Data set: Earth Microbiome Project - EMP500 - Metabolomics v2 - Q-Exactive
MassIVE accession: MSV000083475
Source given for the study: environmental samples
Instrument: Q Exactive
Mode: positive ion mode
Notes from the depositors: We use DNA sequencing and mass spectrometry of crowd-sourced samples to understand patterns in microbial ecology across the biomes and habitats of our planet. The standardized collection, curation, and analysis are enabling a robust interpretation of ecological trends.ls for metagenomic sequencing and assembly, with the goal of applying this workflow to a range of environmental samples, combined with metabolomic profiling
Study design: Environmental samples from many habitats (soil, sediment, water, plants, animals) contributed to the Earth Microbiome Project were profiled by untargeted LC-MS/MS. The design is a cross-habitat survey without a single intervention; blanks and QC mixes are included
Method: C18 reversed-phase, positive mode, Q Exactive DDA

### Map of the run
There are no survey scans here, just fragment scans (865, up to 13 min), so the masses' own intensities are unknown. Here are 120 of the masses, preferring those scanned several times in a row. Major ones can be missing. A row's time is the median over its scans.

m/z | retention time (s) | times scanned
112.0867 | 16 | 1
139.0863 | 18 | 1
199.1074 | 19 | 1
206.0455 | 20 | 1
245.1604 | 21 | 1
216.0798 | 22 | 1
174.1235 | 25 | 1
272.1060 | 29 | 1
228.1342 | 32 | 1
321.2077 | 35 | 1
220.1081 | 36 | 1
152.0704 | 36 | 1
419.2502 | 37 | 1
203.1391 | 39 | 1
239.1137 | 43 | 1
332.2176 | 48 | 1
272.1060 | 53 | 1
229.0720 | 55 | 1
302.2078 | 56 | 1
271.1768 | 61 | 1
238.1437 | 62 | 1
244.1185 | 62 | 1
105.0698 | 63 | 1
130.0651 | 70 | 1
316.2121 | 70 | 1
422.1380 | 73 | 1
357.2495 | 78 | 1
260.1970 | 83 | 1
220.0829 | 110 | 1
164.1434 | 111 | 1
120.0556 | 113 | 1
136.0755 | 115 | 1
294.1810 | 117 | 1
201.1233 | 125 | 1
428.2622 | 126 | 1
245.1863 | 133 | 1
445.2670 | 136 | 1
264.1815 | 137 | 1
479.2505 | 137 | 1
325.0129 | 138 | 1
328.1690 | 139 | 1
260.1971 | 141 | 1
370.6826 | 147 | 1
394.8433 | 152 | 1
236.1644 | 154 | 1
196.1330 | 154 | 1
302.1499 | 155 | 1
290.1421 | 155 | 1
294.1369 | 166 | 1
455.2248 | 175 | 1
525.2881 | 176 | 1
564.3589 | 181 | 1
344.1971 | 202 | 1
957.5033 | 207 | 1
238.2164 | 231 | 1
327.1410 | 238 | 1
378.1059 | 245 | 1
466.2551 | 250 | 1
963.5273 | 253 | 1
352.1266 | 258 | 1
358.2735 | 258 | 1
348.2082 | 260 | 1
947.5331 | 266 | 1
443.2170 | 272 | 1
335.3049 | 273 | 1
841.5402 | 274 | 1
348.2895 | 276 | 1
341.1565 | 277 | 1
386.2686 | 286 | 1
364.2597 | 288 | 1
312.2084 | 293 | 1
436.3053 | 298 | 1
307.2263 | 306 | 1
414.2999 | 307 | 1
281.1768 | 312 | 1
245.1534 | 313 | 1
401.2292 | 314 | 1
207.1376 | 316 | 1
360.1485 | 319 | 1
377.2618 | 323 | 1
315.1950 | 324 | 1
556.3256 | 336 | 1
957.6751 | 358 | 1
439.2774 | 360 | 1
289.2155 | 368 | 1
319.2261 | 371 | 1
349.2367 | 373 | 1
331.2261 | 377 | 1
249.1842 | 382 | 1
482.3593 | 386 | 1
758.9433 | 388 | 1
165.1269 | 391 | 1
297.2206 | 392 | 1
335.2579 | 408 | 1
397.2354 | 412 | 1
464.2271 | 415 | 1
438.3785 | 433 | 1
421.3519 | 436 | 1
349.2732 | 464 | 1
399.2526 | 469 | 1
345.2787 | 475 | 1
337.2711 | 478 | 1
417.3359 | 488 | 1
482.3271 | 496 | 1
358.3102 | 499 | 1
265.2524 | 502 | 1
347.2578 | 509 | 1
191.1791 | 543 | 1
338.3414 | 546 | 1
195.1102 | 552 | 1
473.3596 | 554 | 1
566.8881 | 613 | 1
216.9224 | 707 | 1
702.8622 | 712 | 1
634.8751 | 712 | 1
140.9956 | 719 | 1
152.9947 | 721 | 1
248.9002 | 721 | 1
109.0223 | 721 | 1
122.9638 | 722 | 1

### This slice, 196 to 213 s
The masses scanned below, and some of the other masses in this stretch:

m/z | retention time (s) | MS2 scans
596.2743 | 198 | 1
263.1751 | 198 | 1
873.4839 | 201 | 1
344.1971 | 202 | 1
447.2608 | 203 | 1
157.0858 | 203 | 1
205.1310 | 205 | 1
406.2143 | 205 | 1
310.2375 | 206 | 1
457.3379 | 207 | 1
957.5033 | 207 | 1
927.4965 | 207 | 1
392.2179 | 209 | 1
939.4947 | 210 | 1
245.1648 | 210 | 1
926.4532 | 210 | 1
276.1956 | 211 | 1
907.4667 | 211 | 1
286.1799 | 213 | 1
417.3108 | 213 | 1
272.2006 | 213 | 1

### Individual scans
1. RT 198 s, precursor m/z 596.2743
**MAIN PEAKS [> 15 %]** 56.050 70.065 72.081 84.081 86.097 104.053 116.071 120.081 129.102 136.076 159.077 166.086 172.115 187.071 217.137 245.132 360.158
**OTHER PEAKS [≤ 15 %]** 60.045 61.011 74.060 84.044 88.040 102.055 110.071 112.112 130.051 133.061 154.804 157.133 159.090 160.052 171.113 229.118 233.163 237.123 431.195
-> Fragments with one fitting formula: 171.113 C8H15N2O2+, 166.086 C9H12NO2+, 159.077 C6H11N2O3+, 136.076 C8H10NO+, 129.102 C6H13N2O+, 120.081 C8H10N+, 116.071 C5H10NO2+, 112.112 C7H14N+, 110.071 C5H8N3+, 102.055 C4H8NO2+, 88.040 C3H6NO2+, 86.097 C5H12N+, 84.081 C5H10N+, 84.044 C4H6NO+, 74.060 C3H8NO+, 72.081 C4H10N+, 70.065 C4H8N+, 60.045 C2H6NO+, 56.050 C3H6N+.

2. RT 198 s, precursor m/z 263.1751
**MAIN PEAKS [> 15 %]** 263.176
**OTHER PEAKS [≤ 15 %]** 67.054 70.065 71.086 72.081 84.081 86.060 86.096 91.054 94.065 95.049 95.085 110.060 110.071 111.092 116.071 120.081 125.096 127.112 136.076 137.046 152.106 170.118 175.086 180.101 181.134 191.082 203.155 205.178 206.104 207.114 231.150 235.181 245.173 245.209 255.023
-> Ion formula probably C15H23N2O2+.
Fragment ions: 67.054 C5H7+; 70.065 C4H8N+; 71.086 C5H11+; 72.081 C4H10N+; 84.081 C5H10N+; 86.060 C4H8NO+; 86.096 C5H12N+; 91.054 C7H7+; 94.065 C6H8N+; 95.049 C6H7O+; 95.085 C7H11+; 110.060 C6H8NO+; 111.092 C6H11N2+; 116.071 C5H10NO2+; 120.081 C8H10N+; 125.096 C8H13O+; 127.112 C8H15O+; 136.076 C8H10NO+; 137.046 C7H7NO2+•; 152.106 C9H14NO+; 170.118 C9H16NO2+ (C6H7N lost); 175.086 C10H11N2O+ (C5H12O lost); 180.101 C10H14NO2+ (C5H9N lost); 181.134 C10H17N2O+ (C5H6O lost); 191.082 C10H11N2O2+ (C5H12 lost); 203.155 C13H19N2+ (C2H4O2 lost); 206.104 C11H14N2O2+•; 231.150 C14H19N2O+ (CH4O lost); 235.181 C14H23N2O+ (CO lost); 263.176 precursor

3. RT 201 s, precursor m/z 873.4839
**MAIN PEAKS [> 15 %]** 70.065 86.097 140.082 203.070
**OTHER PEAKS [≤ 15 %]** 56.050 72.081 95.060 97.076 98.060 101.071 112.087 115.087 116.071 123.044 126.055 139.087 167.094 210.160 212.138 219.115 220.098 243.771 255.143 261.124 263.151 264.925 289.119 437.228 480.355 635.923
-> Fragments with one fitting formula: 140.082 C6H10N3O+, 139.087 C7H11N2O+, 126.055 C6H8NO2+, 123.044 C7H7O2+, 116.071 C5H10NO2+, 115.087 C5H11N2O+, 112.087 C5H10N3+, 101.071 C4H9N2O+, 98.060 C5H8NO+, 97.076 C5H9N2+, 95.060 C5H7N2+, 86.097 C5H12N+, 72.081 C4H10N+, 70.065 C4H8N+.

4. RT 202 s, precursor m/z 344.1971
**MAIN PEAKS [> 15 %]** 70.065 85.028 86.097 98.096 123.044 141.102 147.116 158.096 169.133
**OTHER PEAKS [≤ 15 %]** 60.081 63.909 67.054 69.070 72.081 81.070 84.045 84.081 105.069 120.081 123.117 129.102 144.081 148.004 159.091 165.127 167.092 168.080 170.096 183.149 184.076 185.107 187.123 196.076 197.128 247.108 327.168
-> Formula C19H25N3O3 ([M+H]+), rings plus double bonds: 9. No structure assigned.
Fragment ions: 60.081 C3H10N+; 69.070 C5H9+; 70.065 C4H8N+; 72.081 C4H10N+; 81.070 C6H9+; 84.045 C4H6NO+; 84.081 C5H10N+; 85.028 C4H5O2+; 86.097 C5H12N+; 98.096 C6H12N+; 105.069 C8H9+; 120.081 C8H10N+; 123.044 C7H7O2+; 123.117 C9H15+; 129.102 C6H13N2O+; 141.102 C7H13N2O+; 144.081 C10H10N+; 147.116 C11H15+; 158.096 C11H12N+; 159.091 C10H11N2+; 165.127 C11H17O+; 168.080 C12H10N+; 169.133 C9H17N2O+; 170.096 C12H12N+; 183.149 C10H19N2O+; 184.076 C12H10NO+; 185.107 C12H13N2+; 187.123 C12H15N2+; 196.076 C13H10NO+; 197.128 C10H17N2O2+; 247.108 C13H15N2O3+ (C6H11N lost)

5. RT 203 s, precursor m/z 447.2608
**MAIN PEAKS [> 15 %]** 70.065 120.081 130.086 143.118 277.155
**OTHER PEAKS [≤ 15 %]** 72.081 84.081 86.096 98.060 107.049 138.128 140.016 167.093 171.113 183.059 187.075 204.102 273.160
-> Ranked ion formulas (unconfirmed): C23H35N4O5+, score 0.08. Fragments with one fitting formula: 171.113 C8H15N2O2+, 167.093 C7H11N4O+, 143.118 C7H15N2O+, 130.086 C6H12NO2+, 120.081 C8H10N+, 107.049 C7H7O+, 86.096 C5H12N+, 72.081 C4H10N+, 70.065 C4H8N+.

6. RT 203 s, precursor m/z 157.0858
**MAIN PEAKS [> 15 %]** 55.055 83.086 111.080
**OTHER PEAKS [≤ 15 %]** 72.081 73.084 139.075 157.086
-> The ion is C8H13O3+.
Fragment ions: 55.055 C4H7+; 83.086 C6H11+ (C2H2O3 lost); 111.080 C7H11O+ (CH2O2 lost); 139.075 C8H11O2+ (H2O lost); 157.086 precursor

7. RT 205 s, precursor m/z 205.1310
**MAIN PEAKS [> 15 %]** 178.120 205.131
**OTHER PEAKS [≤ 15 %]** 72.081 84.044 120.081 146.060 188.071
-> The ion is C10H18N2NaO+.
Fragment ions: 72.081 C4H10N+; 178.120 C9H17NNaO+ (HCN lost); 205.131 precursor

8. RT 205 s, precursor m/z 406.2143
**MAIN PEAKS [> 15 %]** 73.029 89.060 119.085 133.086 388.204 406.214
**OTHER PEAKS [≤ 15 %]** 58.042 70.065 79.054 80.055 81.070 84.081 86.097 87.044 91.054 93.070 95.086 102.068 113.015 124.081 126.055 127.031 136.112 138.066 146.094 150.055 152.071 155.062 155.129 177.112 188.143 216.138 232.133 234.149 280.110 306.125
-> Losses from the precursor: H2O to 388.204. Fragments with one fitting formula: 136.112 C9H14N+, 133.086 C6H13O3+, 119.085 C9H11+, 93.070 C7H9+, 91.054 C7H7+, 89.060 C4H9O2+, 87.044 C4H7O2+, 86.097 C5H12N+, 73.029 C3H5O2+, 70.065 C4H8N+.

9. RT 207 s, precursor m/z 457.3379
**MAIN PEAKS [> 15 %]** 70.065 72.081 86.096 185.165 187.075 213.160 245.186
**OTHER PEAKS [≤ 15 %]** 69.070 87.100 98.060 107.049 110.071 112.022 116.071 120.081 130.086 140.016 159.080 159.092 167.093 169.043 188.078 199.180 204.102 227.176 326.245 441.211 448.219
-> Likely formula C23H44N4O5 ([M+H]+, ion C23H45N4O5+).
Fragment ions: 70.065 C4H8N+; 72.081 C4H10N+; 86.096 C5H12N+; 98.060 C5H8NO+; 107.049 C7H7O+; 167.093 C7H11N4O+; 185.165 C10H21N2O+; 187.075 C12H11O2+; 199.180 C11H23N2O+; 204.102 C12H14NO2+; 213.160 C11H21N2O2+; 245.186 C12H25N2O3+

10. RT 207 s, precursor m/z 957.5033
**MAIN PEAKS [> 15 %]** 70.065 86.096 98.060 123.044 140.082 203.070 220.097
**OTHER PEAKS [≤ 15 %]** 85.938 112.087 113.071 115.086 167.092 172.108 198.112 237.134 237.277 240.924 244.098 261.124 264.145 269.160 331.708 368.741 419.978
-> Fragments with one fitting formula: 167.092 C7H11N4O+, 140.082 C6H10N3O+, 123.044 C7H7O2+, 115.086 C5H11N2O+, 113.071 C5H9N2O+, 98.060 C5H8NO+, 86.096 C5H12N+, 70.065 C4H8N+.

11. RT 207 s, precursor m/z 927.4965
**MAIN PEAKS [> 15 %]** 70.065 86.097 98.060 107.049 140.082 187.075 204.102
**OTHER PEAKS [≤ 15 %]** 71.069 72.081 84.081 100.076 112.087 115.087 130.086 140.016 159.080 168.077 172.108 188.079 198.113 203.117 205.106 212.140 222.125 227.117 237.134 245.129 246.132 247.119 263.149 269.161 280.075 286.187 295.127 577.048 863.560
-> Fragments with one fitting formula: 140.082 C6H10N3O+, 115.087 C5H11N2O+, 107.049 C7H7O+, 98.060 C5H8NO+, 86.097 C5H12N+, 72.081 C4H10N+, 70.065 C4H8N+.

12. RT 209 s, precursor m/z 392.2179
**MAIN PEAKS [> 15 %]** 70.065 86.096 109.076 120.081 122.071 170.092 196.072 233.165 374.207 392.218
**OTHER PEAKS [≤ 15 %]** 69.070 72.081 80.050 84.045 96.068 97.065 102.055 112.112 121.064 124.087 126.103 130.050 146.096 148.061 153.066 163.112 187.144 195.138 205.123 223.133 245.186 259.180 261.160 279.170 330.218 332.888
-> Likely formula C20H29N3O5 ([M+H]+, ion C20H30N3O5+).
Fragment ions: 70.065 C4H8N+; 84.045 C4H6NO+; 86.096 C5H12N+; 109.076 C6H9N2+; 112.112 C7H14N+; 120.081 C8H10N+; 121.064 C8H9O+; 122.071 C6H8N3+; 124.087 C6H10N3+; 126.103 C6H12N3+; 130.050 C5H8NO3+; 146.096 C10H12N+; 148.061 C5H10NO4+; 153.066 C7H9N2O2+; 163.112 C11H15O+; 170.092 C7H12N3O2+; 187.144 C9H19N2O2+; 195.138 C12H19O2+; 196.072 C8H10N3O3+; 205.123 C13H17O2+; 233.165 C14H21N2O+; 259.180 C16H23N2O+; 261.160 C15H21N2O2+; 330.218 C19H28N3O2+ (CH2O3 lost); 374.207 C20H28N3O4+ (H2O lost); 392.218 precursor

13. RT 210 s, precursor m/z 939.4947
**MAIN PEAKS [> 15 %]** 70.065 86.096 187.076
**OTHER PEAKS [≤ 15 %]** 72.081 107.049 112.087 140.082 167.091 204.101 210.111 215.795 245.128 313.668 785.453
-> Likely formula C24H34N4O5 ([2M+Na]+, ion C48H68N8NaO10+). This ion alone may not settle the call.
Fragment ions: 70.065 C4H8N+; 72.081 C4H10N+; 86.096 C5H12N+; 107.049 C7H7O+; 112.087 C5H10N3+; 140.082 C6H10N3O+; 187.076 C12H11O2+; 204.101 C12H14NO2+; 210.111 C11H16NO3+; 245.128 C14H17N2O2+

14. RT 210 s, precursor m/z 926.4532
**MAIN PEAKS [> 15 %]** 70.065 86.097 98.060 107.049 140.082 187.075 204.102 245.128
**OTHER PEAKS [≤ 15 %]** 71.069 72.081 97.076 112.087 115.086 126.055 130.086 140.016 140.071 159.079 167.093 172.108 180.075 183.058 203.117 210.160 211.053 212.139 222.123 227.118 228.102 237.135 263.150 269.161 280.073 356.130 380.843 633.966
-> Fragments with one fitting formula: 140.082 C6H10N3O+, 140.071 C7H10NO2+, 130.086 C6H12NO2+, 115.086 C5H11N2O+, 112.087 C5H10N3+, 107.049 C7H7O+, 98.060 C5H8NO+, 86.097 C5H12N+, 70.065 C4H8N+.

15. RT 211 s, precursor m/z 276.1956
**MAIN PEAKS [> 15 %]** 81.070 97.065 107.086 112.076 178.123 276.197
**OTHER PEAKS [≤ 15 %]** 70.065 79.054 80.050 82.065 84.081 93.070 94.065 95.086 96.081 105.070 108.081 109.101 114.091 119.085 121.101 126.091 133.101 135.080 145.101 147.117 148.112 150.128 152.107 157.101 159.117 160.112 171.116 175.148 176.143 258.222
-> The ion is C17H26NO2+.
Fragment ions: 70.065 C4H8N+; 79.054 C6H7+; 81.070 C6H9+; 82.065 C5H8N+; 84.081 C5H10N+; 93.070 C7H9+; 94.065 C6H8N+; 95.086 C7H11+; 96.081 C6H10N+; 97.065 C6H9O+; 105.070 C8H9+; 107.086 C8H11+; 108.081 C7H10N+; 109.101 C8H13+; 112.076 C6H10NO+; 114.091 C6H12NO+; 119.085 C9H11+; 126.091 C7H12NO+; 133.101 C10H13+; 145.101 C11H13+; 150.128 C10H16N+; 152.107 C9H14NO+; 160.112 C11H14N+; 176.143 C12H18N+; 178.123 C11H16NO+ (C6H10O lost); 276.197 precursor

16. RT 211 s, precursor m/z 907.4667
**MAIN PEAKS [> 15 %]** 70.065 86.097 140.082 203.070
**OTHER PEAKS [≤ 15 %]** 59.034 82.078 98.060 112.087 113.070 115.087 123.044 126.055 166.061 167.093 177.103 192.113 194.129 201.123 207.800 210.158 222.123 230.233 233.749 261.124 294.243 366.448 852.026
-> Fragments with one fitting formula: 140.082 C6H10N3O+, 126.055 C6H8NO2+, 123.044 C7H7O2+, 115.087 C5H11N2O+, 113.070 C5H9N2O+, 112.087 C5H10N3+, 98.060 C5H8NO+, 86.097 C5H12N+, 70.065 C4H8N+.

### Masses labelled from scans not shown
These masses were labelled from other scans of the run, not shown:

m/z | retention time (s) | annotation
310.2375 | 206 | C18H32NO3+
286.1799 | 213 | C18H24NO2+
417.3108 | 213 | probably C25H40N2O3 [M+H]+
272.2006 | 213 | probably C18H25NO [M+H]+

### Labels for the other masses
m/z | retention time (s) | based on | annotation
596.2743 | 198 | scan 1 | unknown
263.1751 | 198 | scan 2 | tentatively C15H23N2O2+
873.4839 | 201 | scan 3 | unknown
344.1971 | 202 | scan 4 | probably C19H25N3O3 [M+H]+
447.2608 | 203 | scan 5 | unknown
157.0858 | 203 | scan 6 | C8H13O3+
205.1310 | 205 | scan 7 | C10H18N2NaO+
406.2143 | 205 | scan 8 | unknown
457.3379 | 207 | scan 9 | probably C23H44N4O5 [M+H]+
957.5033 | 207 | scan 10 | unknown
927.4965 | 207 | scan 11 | unknown
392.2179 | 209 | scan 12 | probably C20H29N3O5 [M+H]+
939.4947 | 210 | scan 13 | probably C24H34N4O5 [2M+Na]+
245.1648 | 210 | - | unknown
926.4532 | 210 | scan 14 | unknown
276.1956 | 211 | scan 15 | C17H26NO2+
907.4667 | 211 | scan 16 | unknown